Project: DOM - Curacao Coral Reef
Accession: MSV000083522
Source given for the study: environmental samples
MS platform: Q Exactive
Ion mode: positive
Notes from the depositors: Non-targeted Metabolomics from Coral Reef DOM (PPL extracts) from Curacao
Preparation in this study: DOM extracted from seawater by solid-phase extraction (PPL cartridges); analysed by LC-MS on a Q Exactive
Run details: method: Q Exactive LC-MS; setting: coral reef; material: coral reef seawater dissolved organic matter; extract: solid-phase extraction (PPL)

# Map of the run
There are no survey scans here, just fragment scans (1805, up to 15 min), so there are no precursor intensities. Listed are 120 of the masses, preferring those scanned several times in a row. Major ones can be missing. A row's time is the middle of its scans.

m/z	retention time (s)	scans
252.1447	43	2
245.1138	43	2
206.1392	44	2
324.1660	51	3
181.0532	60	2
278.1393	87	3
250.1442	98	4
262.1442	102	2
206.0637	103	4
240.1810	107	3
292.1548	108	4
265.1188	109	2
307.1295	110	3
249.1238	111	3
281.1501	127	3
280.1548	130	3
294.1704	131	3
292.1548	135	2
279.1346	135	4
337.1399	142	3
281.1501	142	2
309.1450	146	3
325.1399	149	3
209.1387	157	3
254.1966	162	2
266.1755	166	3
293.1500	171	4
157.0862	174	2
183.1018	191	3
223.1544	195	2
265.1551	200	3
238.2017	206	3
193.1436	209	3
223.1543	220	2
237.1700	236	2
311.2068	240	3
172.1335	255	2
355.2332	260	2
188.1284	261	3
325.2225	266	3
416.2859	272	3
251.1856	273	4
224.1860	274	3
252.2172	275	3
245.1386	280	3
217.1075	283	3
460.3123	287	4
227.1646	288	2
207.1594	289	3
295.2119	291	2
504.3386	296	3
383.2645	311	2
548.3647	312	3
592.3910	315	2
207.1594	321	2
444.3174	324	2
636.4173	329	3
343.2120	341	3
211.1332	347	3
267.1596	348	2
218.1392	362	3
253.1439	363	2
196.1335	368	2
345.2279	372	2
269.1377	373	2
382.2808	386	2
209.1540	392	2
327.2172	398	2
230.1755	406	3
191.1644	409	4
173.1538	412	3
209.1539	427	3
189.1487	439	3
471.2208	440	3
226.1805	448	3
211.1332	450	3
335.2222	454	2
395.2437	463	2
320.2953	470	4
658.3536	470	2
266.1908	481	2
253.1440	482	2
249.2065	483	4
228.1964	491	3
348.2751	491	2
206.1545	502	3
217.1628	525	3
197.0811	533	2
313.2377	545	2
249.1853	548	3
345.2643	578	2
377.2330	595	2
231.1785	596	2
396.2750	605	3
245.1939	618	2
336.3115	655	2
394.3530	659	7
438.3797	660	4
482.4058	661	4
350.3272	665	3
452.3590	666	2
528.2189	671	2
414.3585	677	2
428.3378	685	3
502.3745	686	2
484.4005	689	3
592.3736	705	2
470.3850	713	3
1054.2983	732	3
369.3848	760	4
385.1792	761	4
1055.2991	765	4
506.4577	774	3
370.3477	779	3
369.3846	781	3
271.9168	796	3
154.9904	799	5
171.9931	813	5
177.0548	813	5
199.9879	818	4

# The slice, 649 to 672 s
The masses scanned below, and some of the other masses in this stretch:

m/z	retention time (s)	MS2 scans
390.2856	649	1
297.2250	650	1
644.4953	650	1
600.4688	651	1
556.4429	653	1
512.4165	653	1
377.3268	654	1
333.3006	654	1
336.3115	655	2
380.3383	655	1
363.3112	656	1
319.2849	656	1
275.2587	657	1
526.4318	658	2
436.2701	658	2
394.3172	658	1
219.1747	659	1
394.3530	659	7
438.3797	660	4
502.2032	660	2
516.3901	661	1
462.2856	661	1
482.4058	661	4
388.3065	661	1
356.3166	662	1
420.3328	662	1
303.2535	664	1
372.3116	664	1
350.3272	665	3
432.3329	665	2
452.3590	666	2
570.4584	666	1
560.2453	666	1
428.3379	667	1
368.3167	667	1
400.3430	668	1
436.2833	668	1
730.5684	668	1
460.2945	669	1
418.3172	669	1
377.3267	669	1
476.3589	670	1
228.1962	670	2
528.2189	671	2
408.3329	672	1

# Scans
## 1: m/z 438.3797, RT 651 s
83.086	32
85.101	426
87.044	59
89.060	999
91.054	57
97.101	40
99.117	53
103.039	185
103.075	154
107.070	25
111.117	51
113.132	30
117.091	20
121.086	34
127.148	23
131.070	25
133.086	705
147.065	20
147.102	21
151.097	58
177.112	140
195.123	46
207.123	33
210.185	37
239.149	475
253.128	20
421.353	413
Ion C23H52NO6+, likely [M+NH4]+ of C23H48O6; structure open.
Peak assignments:
- 421.353 C23H49O6+ (NH3 lost)
- 239.149 C10H23O6+
- 195.123 C8H19O5+
- 151.097 C6H15O4+
- 111.117 C8H15+
- 103.075 C5H11O2+
- 103.039 C4H7O3+
- 99.117 C7H15+
- 97.101 C7H13+
- 91.054 C7H7+
- 87.044 C4H7O2+
- 85.101 C6H13+

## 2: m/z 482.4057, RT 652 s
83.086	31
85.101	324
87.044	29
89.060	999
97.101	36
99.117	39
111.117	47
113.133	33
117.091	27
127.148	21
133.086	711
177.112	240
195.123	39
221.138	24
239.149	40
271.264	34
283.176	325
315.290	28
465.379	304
Ion C25H56NO7+, likely [M+NH4]+ of C25H52O7; structure open.
Peak assignments:
- 465.379 C25H53O7+ (NH3 lost)
- 283.176 C12H27O7+
- 111.117 C8H15+
- 85.101 C6H13+

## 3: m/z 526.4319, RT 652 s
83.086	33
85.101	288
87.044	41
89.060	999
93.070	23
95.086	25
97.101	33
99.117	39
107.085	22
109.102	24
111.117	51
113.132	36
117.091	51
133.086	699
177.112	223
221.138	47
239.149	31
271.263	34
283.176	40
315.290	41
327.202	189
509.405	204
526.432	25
Ion C27H60NO8+, likely [M+NH4]+ of C27H56O8; structure open.
Peak assignments:
- 526.432 C27H60NO8+ (precursor)
- 509.405 C27H57O8+ (NH3 lost)
- 327.202 C14H31O8+
- 117.091 C6H13O2+
- 111.117 C8H15+
- 87.044 C4H7O2+
- 85.101 C6H13+
Possible structures for C27H56O8 [M+NH4]+ (probability):
- 19% CCCCCCCCCCCCCOCCOCCOCCOCCOCCOCCOCCO
- 10% CCCCCCCCCCCC(C)OCCOCCOCCOCCOCCOCCOCCO (in silico)
- 71% something else

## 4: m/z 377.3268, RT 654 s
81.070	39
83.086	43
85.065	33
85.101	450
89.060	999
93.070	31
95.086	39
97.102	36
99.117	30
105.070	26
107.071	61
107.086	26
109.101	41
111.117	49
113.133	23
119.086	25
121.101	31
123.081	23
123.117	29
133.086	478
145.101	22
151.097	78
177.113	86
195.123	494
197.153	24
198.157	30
Ion formula C21H45O5+; adduct and structure open. Likely class: Organooxygen compounds.
Peak assignments:
- 195.123 C8H19O5+
- 151.097 C6H15O4+
- 111.117 C8H15+
- 109.101 C8H13+
- 107.071 C4H11O3+
- 85.101 C6H13+
- 83.086 C6H11+

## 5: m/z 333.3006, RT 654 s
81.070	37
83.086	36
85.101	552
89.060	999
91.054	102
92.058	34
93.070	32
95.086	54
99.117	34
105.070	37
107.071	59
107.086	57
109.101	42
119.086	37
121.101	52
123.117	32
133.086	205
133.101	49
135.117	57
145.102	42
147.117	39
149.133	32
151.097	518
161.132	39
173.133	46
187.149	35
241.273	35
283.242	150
Ion formula C19H41O4+; adduct and structure open. Likely class: Organooxygen compounds.
Peak assignments:
- 151.097 C6H15O4+
- 135.117 C10H15+
- 133.101 C10H13+
- 121.101 C9H13+
- 109.101 C8H13+
- 107.086 C8H11+
- 107.071 C4H11O3+
- 95.086 C7H11+
- 91.054 C7H7+
- 85.101 C6H13+

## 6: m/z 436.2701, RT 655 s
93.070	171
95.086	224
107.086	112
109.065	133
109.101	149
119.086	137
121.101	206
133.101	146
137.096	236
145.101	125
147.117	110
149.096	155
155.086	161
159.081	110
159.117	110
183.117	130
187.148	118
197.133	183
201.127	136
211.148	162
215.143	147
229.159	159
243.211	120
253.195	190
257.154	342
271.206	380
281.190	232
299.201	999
Ion C24H38NO6+, likely [M+NH4]+ of C24H34O6; structure open.
Peak assignments:
- 299.201 C20H27O2+
- 271.206 C19H27O+
- 257.154 C17H21O2+
- 253.195 C19H25+
- 243.211 C18H27+
- 229.159 C16H21O+
- 215.143 C15H19O+
- 211.148 C16H19+
- 201.127 C14H17O+
- 197.133 C15H17+
- 187.148 C14H19+
- 183.117 C14H15+
- 159.117 C12H15+
- 159.081 C11H11O+
- 155.086 C12H11+
- 149.096 C10H13O+
- 147.117 C11H15+
- 145.101 C11H13+
- 137.096 C9H13O+
- 133.101 C10H13+
- 121.101 C9H13+
- 119.086 C9H11+
- 109.101 C8H13+
- 109.065 C7H9O+
- 107.086 C8H11+
- 95.086 C7H11+
- 93.070 C7H9+

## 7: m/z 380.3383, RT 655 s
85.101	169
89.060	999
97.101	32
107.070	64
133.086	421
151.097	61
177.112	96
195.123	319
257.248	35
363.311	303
[M+NH4]+ of C20H42O5; probably 3,6,9,12-Tetraoxatetracosan-1-ol, CCCCCCCCCCCCOCCOCCOCCOCCO or a near isomer.
Peak assignments:
- 363.311 C20H43O5+ (NH3 lost)
- 195.123 C8H19O5+
- 151.097 C6H15O4+
- 107.070 C4H11O3+
- 85.101 C6H13+

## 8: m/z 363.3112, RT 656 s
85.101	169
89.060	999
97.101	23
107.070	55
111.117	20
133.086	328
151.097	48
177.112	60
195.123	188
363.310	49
Elutes with scan 7, and the two masses fit one molecule, C20H42O5, as [M+NH4]+ there and [M+H]+ here. That would make the ion C20H43O5+.
Peak assignments:
- 363.310 C20H43O5+ (precursor)
- 195.123 C8H19O5+
- 151.097 C6H15O4+
- 107.070 C4H11O3+
- 85.101 C6H13+

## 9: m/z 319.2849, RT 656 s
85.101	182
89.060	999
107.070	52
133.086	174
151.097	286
C18H38O4, [M+H]+: Triethylene Glycol Monododecyl Ether or an isomer (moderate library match). CCCCCCCCCCCCOCCOCCOCCO The spectrum does not place double bonds or branches.
Peak assignments:
- 151.097 C6H15O4+
- 107.070 C4H11O3+
- 85.101 C6H13+

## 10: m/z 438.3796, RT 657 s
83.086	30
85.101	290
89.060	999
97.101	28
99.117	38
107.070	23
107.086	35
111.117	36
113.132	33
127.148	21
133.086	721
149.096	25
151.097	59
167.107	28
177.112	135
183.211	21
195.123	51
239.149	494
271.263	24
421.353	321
Ion C23H52NO6+, likely [M+NH4]+ of C23H48O6; structure open.
Peak assignments:
- 421.353 C23H49O6+ (NH3 lost)
- 239.149 C10H23O6+
- 195.123 C8H19O5+
- 151.097 C6H15O4+
- 85.101 C6H13+

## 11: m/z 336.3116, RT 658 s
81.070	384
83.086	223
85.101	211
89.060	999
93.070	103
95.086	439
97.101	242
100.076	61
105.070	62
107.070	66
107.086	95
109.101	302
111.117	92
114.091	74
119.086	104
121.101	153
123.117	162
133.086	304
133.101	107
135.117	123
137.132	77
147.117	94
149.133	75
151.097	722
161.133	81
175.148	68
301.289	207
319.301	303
Appears at about the same time as scan 9, and together they fit one molecule, C18H38O4, as [M+H]+ there and [M+NH4]+ here. [M+NH4]+ of C18H38O4; probably Triethylene Glycol Monododecyl Ether, CCCCCCCCCCCCOCCOCCOCCO or a near isomer.
Peak assignments:
- 175.148 C13H19+
- 161.133 C12H17+
- 151.097 C6H15O4+
- 149.133 C11H17+
- 147.117 C11H15+
- 137.132 C10H17+
- 135.117 C10H15+
- 133.101 C10H13+
- 123.117 C9H15+
- 121.101 C9H13+
- 119.086 C9H11+
- 111.117 C8H15+
- 109.101 C8H13+
- 107.086 C8H11+
- 107.070 C4H11O3+
- 105.070 C8H9+
- 97.101 C7H13+
- 95.086 C7H11+
- 93.070 C7H9+
- 85.101 C6H13+
- 83.086 C6H11+
- 81.070 C6H9+

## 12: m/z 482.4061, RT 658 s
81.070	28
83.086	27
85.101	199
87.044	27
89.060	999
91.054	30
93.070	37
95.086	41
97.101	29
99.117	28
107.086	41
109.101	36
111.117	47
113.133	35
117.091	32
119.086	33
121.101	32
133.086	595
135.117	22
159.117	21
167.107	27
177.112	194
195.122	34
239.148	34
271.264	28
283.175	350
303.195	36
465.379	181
Ion C25H56NO7+, likely [M+NH4]+ of C25H52O7; structure open.
Peak assignments:
- 465.379 C25H53O7+ (NH3 lost)
- 283.175 C12H27O7+
- 111.117 C8H15+
- 107.086 C8H11+
- 95.086 C7H11+
- 85.101 C6H13+

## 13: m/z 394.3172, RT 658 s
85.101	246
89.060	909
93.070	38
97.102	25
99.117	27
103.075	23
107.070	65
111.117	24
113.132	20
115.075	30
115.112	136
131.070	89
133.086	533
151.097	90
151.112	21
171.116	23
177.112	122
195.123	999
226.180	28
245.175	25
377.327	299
Ion C20H44NO6+, likely [M+NH4]+ of C20H40O6; structure open.
Peak assignments:
- 195.123 C8H19O5+
- 177.112 C8H17O4+
- 151.097 C6H15O4+
- 133.086 C6H13O3+
- 131.070 C6H11O3+
- 115.112 C7H15O+
- 107.070 C4H11O3+
- 89.060 C4H9O2+
- 85.101 C6H13+

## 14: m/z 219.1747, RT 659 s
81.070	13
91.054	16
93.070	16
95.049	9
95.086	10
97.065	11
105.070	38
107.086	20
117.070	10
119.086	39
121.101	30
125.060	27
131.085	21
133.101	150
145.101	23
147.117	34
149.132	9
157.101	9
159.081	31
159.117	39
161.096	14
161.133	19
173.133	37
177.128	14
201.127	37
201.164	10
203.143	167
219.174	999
Ion formula C15H23O+; adduct and structure open.
Peak assignments:
- 219.174 C15H23O+ (precursor)
- 203.143 C14H19O+ (CH4 lost)
- 201.164 C15H21+ (H2O lost)
- 177.128 C12H17O+ (C3H6 lost)
- 173.133 C13H17+ (C2H6O lost)
- 161.133 C12H17+ (C3H6O lost)
- 161.096 C11H13O+ (C4H10 lost)
- 159.117 C12H15+ (C3H8O lost)
- 157.101 C12H13+
- 149.132 C11H17+ (C4H6O lost)
- 147.117 C11H15+ (C4H8O lost)
- 145.101 C11H13+ (C4H10O lost)
- 133.101 C10H13+ (C5H10O lost)
- 131.085 C10H11+ (C5H12O lost)
- 121.101 C9H13+ (C6H10O lost)
- 119.086 C9H11+
- 117.070 C9H9+
- 107.086 C8H11+
- 105.070 C8H9+
- 97.065 C6H9O+
- 95.086 C7H11+
- 95.049 C6H7O+
- 93.070 C7H9+
- 91.054 C7H7+
- 81.070 C6H9+

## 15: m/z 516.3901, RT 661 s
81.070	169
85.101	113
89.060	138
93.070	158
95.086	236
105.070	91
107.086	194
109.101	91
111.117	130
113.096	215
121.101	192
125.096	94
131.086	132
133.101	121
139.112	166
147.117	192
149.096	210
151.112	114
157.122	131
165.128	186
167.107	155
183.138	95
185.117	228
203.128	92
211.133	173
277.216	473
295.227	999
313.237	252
Best ion formula, uncertain: C28H54NO7+. The call may need more than this one scan.
Peak assignments:
- 313.237 C18H33O4+
- 295.227 C18H31O3+
- 277.216 C18H29O2+
- 211.133 C12H19O3+
- 203.128 C10H19O4+
- 185.117 C10H17O3+
- 183.138 C11H19O2+
- 167.107 C10H15O2+
- 165.128 C11H17O+
- 157.122 C9H17O2+
- 151.112 C10H15O+
- 149.096 C10H13O+
- 147.117 C11H15+
- 139.112 C9H15O+
- 133.101 C10H13+
- 131.086 C10H11+
- 125.096 C8H13O+
- 121.101 C9H13+
- 113.096 C7H13O+
- 111.117 C8H15+
- 109.101 C8H13+
- 107.086 C8H11+
- 105.070 C8H9+
- 95.086 C7H11+
- 93.070 C7H9+
- 85.101 C6H13+
- 81.070 C6H9+

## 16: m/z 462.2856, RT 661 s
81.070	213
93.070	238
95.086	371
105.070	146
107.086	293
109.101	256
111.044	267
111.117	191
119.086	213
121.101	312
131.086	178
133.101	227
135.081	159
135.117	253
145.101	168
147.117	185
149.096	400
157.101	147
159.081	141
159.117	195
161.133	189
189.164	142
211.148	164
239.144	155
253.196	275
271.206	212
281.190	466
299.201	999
Ion C26H40NO6+, likely [M+NH4]+ of C26H36O6; structure open.
Peak assignments:
- 299.201 C20H27O2+
- 281.190 C20H25O+
- 271.206 C19H27O+
- 253.196 C19H25+
- 239.144 C17H19O+
- 211.148 C16H19+
- 189.164 C14H21+
- 161.133 C12H17+
- 159.117 C12H15+
- 159.081 C11H11O+
- 157.101 C12H13+
- 149.096 C10H13O+
- 147.117 C11H15+
- 145.101 C11H13+
- 135.117 C10H15+
- 135.081 C9H11O+
- 133.101 C10H13+
- 131.086 C10H11+
- 121.101 C9H13+
- 119.086 C9H11+
- 111.117 C8H15+
- 111.044 C6H7O2+
- 109.101 C8H13+
- 107.086 C8H11+
- 105.070 C8H9+
- 95.086 C7H11+
- 93.070 C7H9+
- 81.070 C6H9+

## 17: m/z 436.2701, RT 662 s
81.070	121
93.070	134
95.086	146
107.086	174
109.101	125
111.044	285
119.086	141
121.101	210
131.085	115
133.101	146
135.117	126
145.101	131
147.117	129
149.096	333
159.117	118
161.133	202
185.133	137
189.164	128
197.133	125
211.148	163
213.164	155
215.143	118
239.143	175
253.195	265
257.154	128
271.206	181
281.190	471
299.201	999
Ion C24H38NO6+, likely [M+NH4]+ of C24H34O6; structure open.
Peak assignments:
- 299.201 C20H27O2+
- 271.206 C19H27O+
- 257.154 C17H21O2+
- 253.195 C19H25+
- 239.143 C17H19O+
- 215.143 C15H19O+
- 213.164 C16H21+
- 211.148 C16H19+
- 197.133 C15H17+
- 189.164 C14H21+
- 185.133 C14H17+
- 161.133 C12H17+
- 159.117 C12H15+
- 149.096 C10H13O+
- 147.117 C11H15+
- 145.101 C11H13+
- 135.117 C10H15+
- 133.101 C10H13+
- 131.085 C10H11+
- 121.101 C9H13+
- 119.086 C9H11+
- 111.044 C6H7O2+
- 109.101 C8H13+
- 107.086 C8H11+
- 95.086 C7H11+
- 93.070 C7H9+
- 81.070 C6H9+

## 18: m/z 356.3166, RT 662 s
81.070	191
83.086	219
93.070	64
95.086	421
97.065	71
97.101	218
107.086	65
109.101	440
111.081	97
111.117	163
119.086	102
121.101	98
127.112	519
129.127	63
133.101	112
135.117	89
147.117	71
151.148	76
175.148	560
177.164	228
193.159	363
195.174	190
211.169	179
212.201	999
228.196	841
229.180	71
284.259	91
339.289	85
Ion formula C21H42NO3+; adduct and structure open.
Peak assignments:
- 339.289 C21H39O3+ (NH3 lost)
- 284.259 C17H34NO2+ (C4H8O lost)
- 229.180 C13H25O3+
- 228.196 C13H26NO2+
- 212.201 C13H26NO+
- 211.169 C13H23O2+
- 195.174 C13H23O+
- 193.159 C13H21O+
- 177.164 C13H21+
- 175.148 C13H19+
- 151.148 C11H19+
- 147.117 C11H15+
- 135.117 C10H15+
- 133.101 C10H13+
- 129.127 C8H17O+
- 127.112 C8H15O+
- 121.101 C9H13+
- 119.086 C9H11+
- 111.117 C8H15+
- 111.081 C7H11O+
- 109.101 C8H13+
- 107.086 C8H11+
- 97.101 C7H13+
- 97.065 C6H9O+
- 95.086 C7H11+
- 93.070 C7H9+
- 83.086 C6H11+
- 81.070 C6H9+

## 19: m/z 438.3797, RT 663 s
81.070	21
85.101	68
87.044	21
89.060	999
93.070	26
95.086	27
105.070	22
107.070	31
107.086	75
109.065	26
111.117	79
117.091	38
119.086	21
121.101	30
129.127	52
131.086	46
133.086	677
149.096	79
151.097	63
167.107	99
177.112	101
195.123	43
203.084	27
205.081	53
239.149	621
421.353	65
Ion C23H52NO6+, likely [M+NH4]+ of C23H48O6; structure open.
Peak assignments:
- 421.353 C23H49O6+ (NH3 lost)
- 239.149 C10H23O6+
- 195.123 C8H19O5+
- 167.107 C10H15O2+
- 151.097 C6H15O4+
- 149.096 C10H13O+
- 131.086 C10H11+
- 129.127 C8H17O+
- 111.117 C8H15+
- 107.086 C8H11+
- 85.101 C6H13+
Possible structures for C23H48O6 [M+NH4]+ (probability):
- 22% 2-[2-[2-[2-(2-tridecoxyethoxy)ethoxy]ethoxy]ethoxy]ethanol, CCCCCCCCCCCCCOCCOCCOCCOCCOCCO
- 5% CCCCCCCCCCCC(C)OCCOCCOCCOCCOCCO (in silico)
- 73% something else

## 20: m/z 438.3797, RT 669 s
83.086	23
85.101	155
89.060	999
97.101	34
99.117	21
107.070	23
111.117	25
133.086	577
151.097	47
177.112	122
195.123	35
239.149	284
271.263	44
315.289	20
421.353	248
Ion C23H52NO6+, likely [M+NH4]+ of C23H48O6; structure open.
Peak assignments:
- 421.353 C23H49O6+ (NH3 lost)
- 239.149 C10H23O6+
- 151.097 C6H15O4+
- 85.101 C6H13+

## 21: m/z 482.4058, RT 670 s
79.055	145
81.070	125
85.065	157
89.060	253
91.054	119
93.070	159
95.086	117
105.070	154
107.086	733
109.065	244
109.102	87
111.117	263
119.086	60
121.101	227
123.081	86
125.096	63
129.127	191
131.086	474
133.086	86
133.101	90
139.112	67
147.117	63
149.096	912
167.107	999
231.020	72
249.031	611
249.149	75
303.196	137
Ion C25H56NO7+, likely [M+NH4]+ of C25H52O7; structure open.
Peak assignments:
- 167.107 C10H15O2+
- 149.096 C10H13O+
- 147.117 C11H15+
- 139.112 C9H15O+
- 133.101 C10H13+
- 131.086 C10H11+
- 129.127 C8H17O+
- 125.096 C8H13O+
- 123.081 C8H11O+
- 121.101 C9H13+
- 119.086 C9H11+
- 111.117 C8H15+
- 109.102 C8H13+
- 109.065 C7H9O+
- 107.086 C8H11+
- 105.070 C8H9+
- 95.086 C7H11+
- 93.070 C7H9+
- 91.054 C7H7+
- 85.065 C5H9O+
- 81.070 C6H9+
- 79.055 C6H7+
Possible structures for C25H52O7 [M+NH4]+ (probability):
- 18% CCCCCCCCCCCCCOCCOCCOCCOCCOCCOCCO
- 3% CC(C)CCCCCCCCCCOCCOCCOCCOCCOCCOCCO
- 79% something else

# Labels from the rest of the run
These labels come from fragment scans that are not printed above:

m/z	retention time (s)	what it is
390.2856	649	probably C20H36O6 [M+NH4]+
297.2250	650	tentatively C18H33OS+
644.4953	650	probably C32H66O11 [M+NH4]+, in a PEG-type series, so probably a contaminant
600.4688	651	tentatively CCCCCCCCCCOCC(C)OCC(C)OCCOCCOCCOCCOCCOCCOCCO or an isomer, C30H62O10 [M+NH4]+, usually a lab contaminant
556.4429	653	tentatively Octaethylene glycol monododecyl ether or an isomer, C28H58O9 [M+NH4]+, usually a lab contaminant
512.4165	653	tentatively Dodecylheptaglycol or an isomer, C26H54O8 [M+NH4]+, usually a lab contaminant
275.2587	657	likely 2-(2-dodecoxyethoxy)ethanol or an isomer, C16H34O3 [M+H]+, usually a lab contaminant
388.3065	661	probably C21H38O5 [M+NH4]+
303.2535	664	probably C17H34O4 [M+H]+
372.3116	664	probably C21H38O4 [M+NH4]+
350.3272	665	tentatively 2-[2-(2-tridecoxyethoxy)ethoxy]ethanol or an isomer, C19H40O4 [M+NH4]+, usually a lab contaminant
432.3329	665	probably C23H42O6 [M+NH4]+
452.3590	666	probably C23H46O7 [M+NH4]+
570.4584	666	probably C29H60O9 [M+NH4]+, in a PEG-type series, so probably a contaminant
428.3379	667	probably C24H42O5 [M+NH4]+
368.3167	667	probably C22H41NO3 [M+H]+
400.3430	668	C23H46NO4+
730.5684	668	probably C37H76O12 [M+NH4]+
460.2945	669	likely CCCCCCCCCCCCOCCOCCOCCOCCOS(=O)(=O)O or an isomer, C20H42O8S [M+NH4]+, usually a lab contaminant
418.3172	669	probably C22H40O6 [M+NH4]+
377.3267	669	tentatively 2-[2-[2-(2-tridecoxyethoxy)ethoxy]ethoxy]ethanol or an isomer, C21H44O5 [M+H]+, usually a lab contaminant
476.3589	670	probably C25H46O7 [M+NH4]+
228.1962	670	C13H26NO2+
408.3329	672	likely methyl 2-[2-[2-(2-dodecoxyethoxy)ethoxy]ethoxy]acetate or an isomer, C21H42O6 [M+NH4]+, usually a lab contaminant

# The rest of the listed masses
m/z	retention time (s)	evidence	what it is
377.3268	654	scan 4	C21H45O5+
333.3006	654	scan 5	C19H41O4+
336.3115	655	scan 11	likely Triethylene Glycol Monododecyl Ether or an isomer, C18H38O4 [M+NH4]+, usually a lab contaminant
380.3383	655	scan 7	likely 3,6,9,12-Tetraoxatetracosan-1-ol or an isomer, C20H42O5 [M+NH4]+, usually a lab contaminant
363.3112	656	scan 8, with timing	probably [M+H]+ of the molecule that gives 380.3383 (likely 3,6,9,12-Tetraoxatetracosan-1-ol or an isomer), usually a lab contaminant
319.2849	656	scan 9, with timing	probably [M+H]+ of the molecule that gives 336.3115 (likely Triethylene Glycol Monododecyl Ether or an isomer), usually a lab contaminant
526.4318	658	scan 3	probably C27H56O8 [M+NH4]+, in a PEG-type series, so probably a contaminant
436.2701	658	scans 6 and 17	probably C24H34O6 [M+NH4]+
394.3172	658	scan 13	probably C20H40O6 [M+NH4]+
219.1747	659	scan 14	C15H23O+
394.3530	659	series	probably a PEG-type polymer or detergent, in a series 44.026 Da apart in neutral mass
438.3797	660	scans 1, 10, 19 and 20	probably C23H48O6 [M+NH4]+, in a PEG-type series, so probably a contaminant
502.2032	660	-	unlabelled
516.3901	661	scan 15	tentatively C28H54NO7+
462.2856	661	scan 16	probably C26H36O6 [M+NH4]+
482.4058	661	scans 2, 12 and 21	probably C25H52O7 [M+NH4]+, in a PEG-type series, so probably a contaminant
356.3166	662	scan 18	C21H42NO3+
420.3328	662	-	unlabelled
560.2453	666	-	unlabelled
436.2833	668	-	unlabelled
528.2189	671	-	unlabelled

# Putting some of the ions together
- At 655 s, 2 masses probably come from one molecule, likely Triethylene Glycol Monododecyl Ether or an isomer (C18H38O4), usually a lab contaminant: 336.3115 [M+NH4]+ and 319.2849 [M+H]+.
- At 655 s, 2 masses probably come from one molecule, likely 3,6,9,12-Tetraoxatetracosan-1-ol or an isomer (C20H42O5), usually a lab contaminant: 380.3383 [M+NH4]+ and 363.3112 [M+H]+.